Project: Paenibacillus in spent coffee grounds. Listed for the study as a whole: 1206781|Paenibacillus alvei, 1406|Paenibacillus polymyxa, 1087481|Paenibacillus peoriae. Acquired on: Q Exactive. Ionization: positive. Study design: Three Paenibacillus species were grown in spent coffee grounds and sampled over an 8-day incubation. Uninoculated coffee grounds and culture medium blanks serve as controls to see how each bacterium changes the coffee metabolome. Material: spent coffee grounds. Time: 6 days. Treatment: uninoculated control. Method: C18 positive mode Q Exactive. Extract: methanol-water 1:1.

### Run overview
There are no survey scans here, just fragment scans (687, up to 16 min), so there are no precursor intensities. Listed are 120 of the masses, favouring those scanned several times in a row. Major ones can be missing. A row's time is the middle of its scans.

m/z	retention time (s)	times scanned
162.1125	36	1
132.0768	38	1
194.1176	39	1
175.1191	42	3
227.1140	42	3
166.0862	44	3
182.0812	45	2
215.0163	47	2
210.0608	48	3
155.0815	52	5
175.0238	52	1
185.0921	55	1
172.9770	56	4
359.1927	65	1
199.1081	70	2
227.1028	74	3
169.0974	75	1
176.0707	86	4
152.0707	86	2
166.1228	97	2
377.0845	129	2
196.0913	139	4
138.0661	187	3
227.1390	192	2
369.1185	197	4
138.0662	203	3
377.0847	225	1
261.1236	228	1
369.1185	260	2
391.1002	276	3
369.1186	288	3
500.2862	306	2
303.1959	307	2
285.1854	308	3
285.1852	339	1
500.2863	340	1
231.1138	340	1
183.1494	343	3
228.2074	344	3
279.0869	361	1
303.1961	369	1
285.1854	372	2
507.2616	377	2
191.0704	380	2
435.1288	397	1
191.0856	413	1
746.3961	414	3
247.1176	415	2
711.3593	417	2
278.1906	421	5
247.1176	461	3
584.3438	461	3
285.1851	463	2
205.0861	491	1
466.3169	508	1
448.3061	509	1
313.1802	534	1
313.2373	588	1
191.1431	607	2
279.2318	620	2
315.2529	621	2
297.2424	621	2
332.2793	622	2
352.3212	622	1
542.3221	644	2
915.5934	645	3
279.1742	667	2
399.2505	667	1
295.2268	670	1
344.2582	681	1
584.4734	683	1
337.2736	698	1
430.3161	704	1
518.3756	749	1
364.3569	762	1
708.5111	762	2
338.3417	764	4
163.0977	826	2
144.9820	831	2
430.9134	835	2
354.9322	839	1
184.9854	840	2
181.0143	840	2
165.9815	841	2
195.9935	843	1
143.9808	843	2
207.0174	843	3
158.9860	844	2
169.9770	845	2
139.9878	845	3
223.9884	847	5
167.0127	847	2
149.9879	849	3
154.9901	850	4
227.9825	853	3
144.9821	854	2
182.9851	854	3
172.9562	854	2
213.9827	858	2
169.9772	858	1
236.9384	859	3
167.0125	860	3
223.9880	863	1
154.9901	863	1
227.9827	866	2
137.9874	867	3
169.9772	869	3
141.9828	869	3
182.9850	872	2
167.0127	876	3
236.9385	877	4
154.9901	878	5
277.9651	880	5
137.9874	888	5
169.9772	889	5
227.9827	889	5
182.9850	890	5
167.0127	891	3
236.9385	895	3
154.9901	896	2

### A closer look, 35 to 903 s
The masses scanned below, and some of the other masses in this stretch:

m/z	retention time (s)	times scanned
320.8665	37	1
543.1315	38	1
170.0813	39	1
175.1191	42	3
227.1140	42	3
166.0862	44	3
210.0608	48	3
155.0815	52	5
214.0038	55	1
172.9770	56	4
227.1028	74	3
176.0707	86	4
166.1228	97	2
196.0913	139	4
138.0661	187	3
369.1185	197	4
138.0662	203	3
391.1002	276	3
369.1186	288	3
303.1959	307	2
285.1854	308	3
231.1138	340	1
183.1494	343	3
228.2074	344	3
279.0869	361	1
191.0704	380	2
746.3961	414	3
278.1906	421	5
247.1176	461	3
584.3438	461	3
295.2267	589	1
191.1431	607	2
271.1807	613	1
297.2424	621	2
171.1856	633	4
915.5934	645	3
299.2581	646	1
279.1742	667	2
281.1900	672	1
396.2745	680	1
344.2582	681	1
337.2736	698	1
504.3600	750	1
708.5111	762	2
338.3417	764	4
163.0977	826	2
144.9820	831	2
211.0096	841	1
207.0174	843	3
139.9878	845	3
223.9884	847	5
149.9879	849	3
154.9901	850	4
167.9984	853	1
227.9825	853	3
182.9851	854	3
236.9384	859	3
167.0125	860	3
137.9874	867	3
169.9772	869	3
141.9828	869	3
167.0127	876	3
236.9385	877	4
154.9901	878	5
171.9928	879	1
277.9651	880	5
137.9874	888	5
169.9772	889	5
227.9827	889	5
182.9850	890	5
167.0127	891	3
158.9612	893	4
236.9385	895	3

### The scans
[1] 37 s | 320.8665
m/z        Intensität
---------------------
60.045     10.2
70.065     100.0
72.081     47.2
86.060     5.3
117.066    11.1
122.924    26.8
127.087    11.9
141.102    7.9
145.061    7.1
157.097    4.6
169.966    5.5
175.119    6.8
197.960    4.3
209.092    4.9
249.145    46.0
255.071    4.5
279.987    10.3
Fragments with one fitting formula: 117.066 C4H9N2O2+, 86.060 C4H8NO+, 72.081 C4H10N+, 70.065 C4H8N+, 60.045 C2H6NO+. Formula: undetermined. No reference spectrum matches.

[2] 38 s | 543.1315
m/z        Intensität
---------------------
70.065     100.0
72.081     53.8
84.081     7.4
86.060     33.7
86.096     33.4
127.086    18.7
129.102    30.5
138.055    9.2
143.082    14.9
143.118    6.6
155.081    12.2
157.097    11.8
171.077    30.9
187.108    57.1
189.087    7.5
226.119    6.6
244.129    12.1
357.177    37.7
Fragments with one fitting formula: 171.077 C7H11N2O3+, 157.097 C7H13N2O2+, 155.081 C7H11N2O2+, 143.118 C7H15N2O+, 143.082 C6H11N2O2+, 138.055 C7H8NO2+, 129.102 C6H13N2O+, 127.086 C6H11N2O+, 86.096 C5H12N+, 86.060 C4H8NO+, 84.081 C5H10N+, 72.081 C4H10N+, 70.065 C4H8N+. Ranked ion formulas (unconfirmed): C17H28N4O14P+ 0.11. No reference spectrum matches.

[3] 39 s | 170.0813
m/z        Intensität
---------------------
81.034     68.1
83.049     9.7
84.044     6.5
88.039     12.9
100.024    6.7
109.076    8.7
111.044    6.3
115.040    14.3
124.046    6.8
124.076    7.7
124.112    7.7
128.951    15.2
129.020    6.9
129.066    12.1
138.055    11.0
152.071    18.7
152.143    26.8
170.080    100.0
C8H12NO3+; most likely C8H11NO3 as [M+H]+. No structure assigned.
Peaks: 81.034 C5H5O+ loss of C3H7NO2; 83.049 C5H7O+ loss of C3H5NO2; 84.044 C4H6NO+ loss of C4H6O2; 88.039 C3H6NO2+ loss of C5H6O; 111.044 C6H7O2+ loss of C2H5NO; 124.076 C7H10NO+ loss of CH2O2; 138.055 C7H8NO2+ loss of CH4O; 152.071 C8H10NO2+ loss of H2O; 170.080 C8H12NO3+ precursor
Ranked candidates for C8H11NO3 [M+H]+: 2-(furan-2-ylmethylamino)propanoic acid, CC(NCc1ccco1)C(=O)O, p=0.12; other, p=0.88

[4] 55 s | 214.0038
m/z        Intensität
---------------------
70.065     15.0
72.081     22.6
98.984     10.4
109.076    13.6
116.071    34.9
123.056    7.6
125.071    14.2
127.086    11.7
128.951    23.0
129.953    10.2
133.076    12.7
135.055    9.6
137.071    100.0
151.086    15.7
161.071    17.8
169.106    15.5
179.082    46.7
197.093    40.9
Reads as inorganic or metal-containing ion. This scan alone may not settle the call.

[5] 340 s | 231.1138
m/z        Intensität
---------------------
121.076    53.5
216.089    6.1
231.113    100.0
C13H15N2O2+; most likely C13H14N2O2 as [M+H]+. No structure assigned.
Peaks: 121.076 C7H9N2+; 216.089 C12H12N2O2+•; 231.113 C13H15N2O2+ precursor

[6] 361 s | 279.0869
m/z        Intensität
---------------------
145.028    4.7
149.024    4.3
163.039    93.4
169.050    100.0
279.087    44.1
Ranked ion formulas (unconfirmed): C14H15O6+ 0.80. If right, neutral C14H14O6, [M+H]+. Assuming C14H15O6+: assigned product ions: 169.050 C8H9O4+, 163.039 C9H7O3+, 149.024 C8H5O3+, 145.028 C9H5O2+. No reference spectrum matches.

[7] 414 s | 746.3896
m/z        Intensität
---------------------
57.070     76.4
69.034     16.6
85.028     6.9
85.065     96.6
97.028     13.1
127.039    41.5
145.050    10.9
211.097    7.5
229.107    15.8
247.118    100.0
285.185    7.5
Fragments with one fitting formula: 145.050 C6H9O4+, 127.039 C6H7O3+, 97.028 C5H5O2+, 85.065 C5H9O+, 85.028 C4H5O2+, 69.034 C4H5O+, 57.070 C4H9+. Formula: undetermined. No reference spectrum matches.

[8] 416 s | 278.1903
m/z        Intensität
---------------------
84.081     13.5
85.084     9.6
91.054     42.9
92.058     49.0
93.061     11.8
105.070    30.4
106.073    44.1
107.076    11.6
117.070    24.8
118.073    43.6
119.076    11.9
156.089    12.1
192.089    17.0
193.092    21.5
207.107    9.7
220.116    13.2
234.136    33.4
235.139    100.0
Tentative composition C20H24N+. Some main peaks are unassigned, so the spectrum may be mixed.

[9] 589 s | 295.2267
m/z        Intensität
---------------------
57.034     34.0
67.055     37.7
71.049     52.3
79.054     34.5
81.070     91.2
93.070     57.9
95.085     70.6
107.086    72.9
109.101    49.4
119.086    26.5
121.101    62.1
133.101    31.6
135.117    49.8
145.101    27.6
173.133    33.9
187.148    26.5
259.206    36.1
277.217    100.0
C18H31O3+; most likely C18H30O3 as [M+H]+. No structure assigned. Class: Fatty Acyls.
Peaks: 57.034 C3H5O+; 67.055 C5H7+; 71.049 C4H7O+; 79.054 C6H7+; 81.070 C6H9+; 93.070 C7H9+; 95.085 C7H11+; 107.086 C8H11+; 109.101 C8H13+; 119.086 C9H11+; 121.101 C9H13+; 133.101 C10H13+; 135.117 C10H15+; 145.101 C11H13+; 259.206 C18H27O+ loss of 2 H2O; 277.217 C18H29O2+ loss of H2O

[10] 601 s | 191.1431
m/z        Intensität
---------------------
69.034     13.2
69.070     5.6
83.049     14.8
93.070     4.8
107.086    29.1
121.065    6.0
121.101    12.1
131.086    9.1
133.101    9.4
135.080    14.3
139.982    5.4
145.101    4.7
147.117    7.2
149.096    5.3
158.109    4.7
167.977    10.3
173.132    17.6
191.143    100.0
C13H19O+; most likely C13H18O as [M+H]+. No structure assigned. Class: Organooxygen compounds.
Peaks: 69.034 C4H5O+; 69.070 C5H9+; 83.049 C5H7O+; 93.070 C7H9+ loss of C6H10O; 107.086 C8H11+ loss of C5H8O; 121.065 C8H9O+ loss of C5H10; 121.101 C9H13+ loss of C4H6O; 131.086 C10H11+ loss of C3H8O; 133.101 C10H13+ loss of C3H6O; 135.080 C9H11O+ loss of C4H8; 145.101 C11H13+ loss of C2H6O; 147.117 C11H15+ loss of C2H4O; 149.096 C10H13O+ loss of C3H6; 158.109 C12H14+•; 173.132 C13H17+ loss of H2O; 191.143 C13H19O+ precursor
Ranked candidates for C13H18O [M+H]+: 4-[(E)-but-2-enylidene]-3,5,5-trimethylcyclohex-2-en-1-one, CC=CC=C1C(C)=CC(=O)CC1(C)C, p=0.28; Damascenone, CC=CC(=O)C1=C(C)C=CCC1(C)C, p=0.26; 1,5,9-trimethylbicyclo[4.3.1]deca-4,8-dien-3-one, CC1=CC(=O)CC2(C)CC1CC=C2C, p=0.04; 4,8,8a-trimethyl-1,4a,5,6-tetrahydronaphthalen-2-one, CC1=CC(=O)CC2(C)C(C)=CCCC12, p=0.04; 5,5,7-trimethyl-3,4,4a,6-tetrahydronaphthalen-2-one, CC1=CC2=CC(=O)CCC2C(C)(C)C1, p=0.03; other, p=0.35

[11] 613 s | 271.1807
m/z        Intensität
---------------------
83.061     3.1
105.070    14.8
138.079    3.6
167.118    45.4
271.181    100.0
C17H23N2O+; most likely C17H22N2O as [M+H]+. No structure assigned.
Peaks: 83.061 C4H7N2+; 105.070 C8H9+; 167.118 C9H15N2O+; 271.181 C17H23N2O+ precursor

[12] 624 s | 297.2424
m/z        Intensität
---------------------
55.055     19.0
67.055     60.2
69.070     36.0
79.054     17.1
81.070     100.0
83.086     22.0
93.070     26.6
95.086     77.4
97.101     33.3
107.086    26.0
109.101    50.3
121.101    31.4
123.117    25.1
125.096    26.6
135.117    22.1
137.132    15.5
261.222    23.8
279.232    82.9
Tentatively the lipid FA 18:1;O2 (C18H34O4, [M+H-H2O]+).
Peaks: 55.055 C4H7+; 67.055 C5H7+; 69.070 C5H9+; 79.054 C6H7+; 81.070 C6H9+; 83.086 C6H11+; 93.070 C7H9+; 95.086 C7H11+; 97.101 C7H13+; 107.086 C8H11+; 109.101 C8H13+; 121.101 C9H13+; 123.117 C9H15+; 125.096 C8H13O+; 135.117 C10H15+; 137.132 C10H17+; 261.222 C18H29O+ loss of 2 H2O; 279.232 C18H31O2+ loss of H2O

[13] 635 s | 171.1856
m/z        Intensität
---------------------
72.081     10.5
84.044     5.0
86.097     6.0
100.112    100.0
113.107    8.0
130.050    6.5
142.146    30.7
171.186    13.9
C10H23N2+; most likely C10H22N2 as [M+H]+. No structure assigned.
Peaks: 72.081 C4H10N+ loss of C6H13N; 86.097 C5H12N+ loss of C5H11N; 100.112 C6H14N+ loss of C4H9N; 113.107 C6H13N2+ loss of C4H10; 171.186 C10H23N2+ precursor
Ranked candidates for C10H22N2 [M+H]+: N,N,N',N'-tetraethylethene-1,2-diamine, CCN(C=CN(CC)CC)CC, p=0.17; other, p=0.83

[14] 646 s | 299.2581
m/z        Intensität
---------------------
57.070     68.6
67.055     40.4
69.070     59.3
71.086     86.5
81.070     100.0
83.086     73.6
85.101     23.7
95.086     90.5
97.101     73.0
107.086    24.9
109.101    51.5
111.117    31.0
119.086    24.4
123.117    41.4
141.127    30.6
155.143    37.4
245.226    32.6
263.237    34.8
C18H35O3+; most likely C18H34O3 as [M+H]+. No structure assigned. Class: Fatty Acyls.
Peaks: 57.070 C4H9+; 67.055 C5H7+; 69.070 C5H9+; 71.086 C5H11+; 81.070 C6H9+; 83.086 C6H11+; 85.101 C6H13+; 95.086 C7H11+; 97.101 C7H13+; 107.086 C8H11+; 109.101 C8H13+; 111.117 C8H15+; 119.086 C9H11+; 123.117 C9H15+; 141.127 C9H17O+; 155.143 C10H19O+; 245.226 C18H29+ loss of 3 H2O; 263.237 C18H31O+ loss of 2 H2O
Ranked candidates for C18H34O3 [M+H]+: 9-Oxooctadecanoic acid, CCCCCCCCCC(=O)CCCCCCCC(=O)O, p=0.46; 10-Oxooctadecanoic acid, CCCCCCCCC(=O)CCCCCCCCC(=O)O, p=0.05; FA 18:1+1O, CCCCCCCCC1OC1CCCCCCCC(=O)O, p=0.04; other, p=0.45

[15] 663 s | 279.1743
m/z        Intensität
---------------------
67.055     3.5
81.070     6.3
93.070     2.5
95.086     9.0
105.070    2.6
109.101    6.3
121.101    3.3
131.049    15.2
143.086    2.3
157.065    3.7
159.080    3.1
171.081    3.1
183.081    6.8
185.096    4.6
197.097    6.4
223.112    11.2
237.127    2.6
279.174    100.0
Ion formula C20H23O+; adduct and structure open.
Peaks: 67.055 C5H7+; 81.070 C6H9+; 93.070 C7H9+; 95.086 C7H11+; 105.070 C8H9+; 109.101 C8H13+; 121.101 C9H13+; 131.049 C9H7O+; 143.086 C11H11+; 157.065 C11H9O+; 159.080 C11H11O+; 171.081 C12H11O+; 183.081 C13H11O+ loss of C7H12; 185.096 C13H13O+ loss of C7H10; 197.097 C14H13O+ loss of C6H10; 223.112 C16H15O+ loss of C4H8; 237.127 C17H17O+ loss of C3H6; 279.174 C20H23O+ precursor

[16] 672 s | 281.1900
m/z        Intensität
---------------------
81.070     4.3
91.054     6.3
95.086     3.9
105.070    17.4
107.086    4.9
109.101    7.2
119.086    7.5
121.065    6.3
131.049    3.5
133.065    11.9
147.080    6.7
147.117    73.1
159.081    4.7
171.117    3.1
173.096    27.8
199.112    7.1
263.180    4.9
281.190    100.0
Ion formula C20H25O+; adduct and structure open.
Peaks: 81.070 C6H9+; 91.054 C7H7+; 95.086 C7H11+; 105.070 C8H9+; 107.086 C8H11+; 109.101 C8H13+; 119.086 C9H11+; 121.065 C8H9O+; 131.049 C9H7O+; 133.065 C9H9O+; 147.080 C10H11O+; 147.117 C11H15+; 159.081 C11H11O+; 171.117 C13H15+; 173.096 C12H13O+; 199.112 C14H15O+ loss of C6H10; 263.180 C20H23+ loss of H2O; 281.190 C20H25O+ precursor

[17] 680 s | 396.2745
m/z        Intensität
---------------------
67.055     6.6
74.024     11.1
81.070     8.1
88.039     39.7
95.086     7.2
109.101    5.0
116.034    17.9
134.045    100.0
C22H38NO5+; most likely C22H37NO5 as [M+H]+. No structure assigned. Class: Carboxylic acids and derivatives.
Peaks: 67.055 C5H7+; 74.024 C2H4NO2+; 81.070 C6H9+; 88.039 C3H6NO2+; 95.086 C7H11+; 109.101 C8H13+; 116.034 C4H6NO3+; 134.045 C4H8NO4+

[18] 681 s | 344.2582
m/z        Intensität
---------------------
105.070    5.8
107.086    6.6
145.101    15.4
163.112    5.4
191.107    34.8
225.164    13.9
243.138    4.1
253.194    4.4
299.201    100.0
Ion formula C22H34NO2+; adduct and structure open.
Peaks: 105.070 C8H9+; 107.086 C8H11+; 145.101 C11H13+; 163.112 C11H15O+; 191.107 C12H15O2+; 225.164 C17H21+; 243.138 C16H19O2+; 253.194 C19H25+ loss of C3H9NO2; 299.201 C20H27O2+ loss of C2H7N

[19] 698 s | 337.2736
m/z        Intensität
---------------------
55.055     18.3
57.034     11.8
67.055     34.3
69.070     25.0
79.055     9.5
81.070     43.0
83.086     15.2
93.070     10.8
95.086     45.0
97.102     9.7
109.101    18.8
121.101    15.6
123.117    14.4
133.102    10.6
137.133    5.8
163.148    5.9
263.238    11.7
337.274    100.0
Tentatively the lipid MG 18:2 (C21H38O4, [M+H-H2O]+).
Peaks: 55.055 C4H7+; 57.034 C3H5O+; 67.055 C5H7+; 69.070 C5H9+; 79.055 C6H7+; 81.070 C6H9+; 83.086 C6H11+; 93.070 C7H9+; 95.086 C7H11+; 97.102 C7H13+; 109.101 C8H13+; 121.101 C9H13+; 123.117 C9H15+; 133.102 C10H13+; 137.133 C10H17+; 163.148 C12H19+; 337.274 C21H37O3+ precursor

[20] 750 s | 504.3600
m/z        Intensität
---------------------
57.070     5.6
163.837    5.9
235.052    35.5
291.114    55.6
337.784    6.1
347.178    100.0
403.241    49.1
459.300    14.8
Fragments with one fitting formula: 57.070 C4H9+. Ranked ion formulas (unconfirmed): C30H51NO3P+ 0.20. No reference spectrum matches.

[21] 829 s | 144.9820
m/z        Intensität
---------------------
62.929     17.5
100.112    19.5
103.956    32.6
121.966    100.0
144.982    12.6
Reads as inorganic or metal-containing ion.

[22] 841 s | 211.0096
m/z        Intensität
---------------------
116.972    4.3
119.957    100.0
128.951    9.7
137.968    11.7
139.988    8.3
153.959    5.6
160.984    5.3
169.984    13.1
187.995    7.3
Reads as inorganic or metal-containing ion.

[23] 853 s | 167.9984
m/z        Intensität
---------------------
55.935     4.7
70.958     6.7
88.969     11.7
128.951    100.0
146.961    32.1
Reads as inorganic or metal-containing ion.

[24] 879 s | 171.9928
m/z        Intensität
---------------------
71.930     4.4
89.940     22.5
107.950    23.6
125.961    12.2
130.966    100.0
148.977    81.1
Reads as inorganic or metal-containing ion.

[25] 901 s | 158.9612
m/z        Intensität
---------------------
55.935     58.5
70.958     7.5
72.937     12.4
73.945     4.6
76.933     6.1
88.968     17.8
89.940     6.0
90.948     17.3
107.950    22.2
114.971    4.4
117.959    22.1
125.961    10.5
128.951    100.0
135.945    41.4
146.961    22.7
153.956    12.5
Reads as inorganic or metal-containing ion.

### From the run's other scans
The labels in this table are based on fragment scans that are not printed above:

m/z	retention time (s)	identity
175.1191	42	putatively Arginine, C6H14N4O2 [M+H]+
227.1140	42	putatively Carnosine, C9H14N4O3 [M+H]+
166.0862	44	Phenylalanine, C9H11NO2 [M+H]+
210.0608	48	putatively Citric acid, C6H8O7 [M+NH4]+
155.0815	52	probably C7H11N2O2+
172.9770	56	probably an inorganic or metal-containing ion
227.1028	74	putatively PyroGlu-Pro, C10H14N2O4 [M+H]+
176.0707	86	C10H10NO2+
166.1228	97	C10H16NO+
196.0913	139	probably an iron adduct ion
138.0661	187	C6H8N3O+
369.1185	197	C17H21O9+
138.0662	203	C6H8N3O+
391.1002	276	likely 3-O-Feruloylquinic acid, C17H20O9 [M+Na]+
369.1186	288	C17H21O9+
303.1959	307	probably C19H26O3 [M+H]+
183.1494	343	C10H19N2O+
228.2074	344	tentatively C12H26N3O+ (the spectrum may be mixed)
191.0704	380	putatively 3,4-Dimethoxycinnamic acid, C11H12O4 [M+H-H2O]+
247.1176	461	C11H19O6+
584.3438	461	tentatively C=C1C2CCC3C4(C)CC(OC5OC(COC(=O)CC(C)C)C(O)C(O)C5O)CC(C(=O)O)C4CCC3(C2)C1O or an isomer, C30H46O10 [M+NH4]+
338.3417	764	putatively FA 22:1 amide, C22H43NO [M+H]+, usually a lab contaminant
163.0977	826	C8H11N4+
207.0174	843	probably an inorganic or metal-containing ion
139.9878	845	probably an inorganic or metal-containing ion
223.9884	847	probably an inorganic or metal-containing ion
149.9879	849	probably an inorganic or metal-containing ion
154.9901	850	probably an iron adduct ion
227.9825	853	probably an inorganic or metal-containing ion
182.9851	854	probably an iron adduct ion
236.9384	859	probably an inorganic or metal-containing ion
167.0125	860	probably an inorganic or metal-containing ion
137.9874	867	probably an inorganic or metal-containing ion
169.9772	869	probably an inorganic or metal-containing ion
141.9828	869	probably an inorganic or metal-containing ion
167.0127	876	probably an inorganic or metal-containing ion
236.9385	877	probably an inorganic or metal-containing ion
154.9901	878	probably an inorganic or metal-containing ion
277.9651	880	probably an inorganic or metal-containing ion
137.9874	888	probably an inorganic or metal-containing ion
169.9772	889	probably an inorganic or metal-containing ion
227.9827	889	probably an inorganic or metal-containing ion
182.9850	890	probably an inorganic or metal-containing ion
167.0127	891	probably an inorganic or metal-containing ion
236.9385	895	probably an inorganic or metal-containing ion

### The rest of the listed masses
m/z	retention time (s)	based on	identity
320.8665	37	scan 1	unknown
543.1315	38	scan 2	unknown
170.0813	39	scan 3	probably C8H11NO3 [M+H]+
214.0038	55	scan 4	probably an inorganic or metal-containing ion
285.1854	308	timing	probably [M+H-H2O]+ of the molecule that gives 303.1959 (C19H26O3)
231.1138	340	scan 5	probably C13H14N2O2 [M+H]+
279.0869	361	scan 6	unknown
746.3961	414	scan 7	unknown
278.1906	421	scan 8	tentatively C20H24N+ (the spectrum may be mixed)
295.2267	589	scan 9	probably C18H30O3 [M+H]+
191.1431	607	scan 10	probably C13H18O [M+H]+
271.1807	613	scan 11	probably C17H22N2O [M+H]+
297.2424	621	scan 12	tentatively FA 18:1;O2, C18H34O4 [M+H-H2O]+
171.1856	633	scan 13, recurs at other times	probably C10H22N2 [M+H]+ (perhaps background, or a peak's tail)
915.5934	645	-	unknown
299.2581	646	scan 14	probably C18H34O3 [M+H]+
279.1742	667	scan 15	C20H23O+
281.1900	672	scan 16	C20H25O+
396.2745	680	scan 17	probably C22H37NO5 [M+H]+
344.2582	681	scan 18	C22H34NO2+
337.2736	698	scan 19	tentatively MG 18:2, C21H38O4 [M+H-H2O]+
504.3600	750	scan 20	unknown
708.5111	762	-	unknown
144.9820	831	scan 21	probably an inorganic or metal-containing ion
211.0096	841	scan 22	probably an inorganic or metal-containing ion
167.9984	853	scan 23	probably an inorganic or metal-containing ion
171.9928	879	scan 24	probably an inorganic or metal-containing ion
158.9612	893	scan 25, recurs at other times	probably an inorganic or metal-containing ion (perhaps background, or a peak's tail)

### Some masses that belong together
- At 307 s, 2 masses probably come from one molecule, C19H26O3: 303.1959 [M+H]+ and 285.1854 [M+H-H2O]+.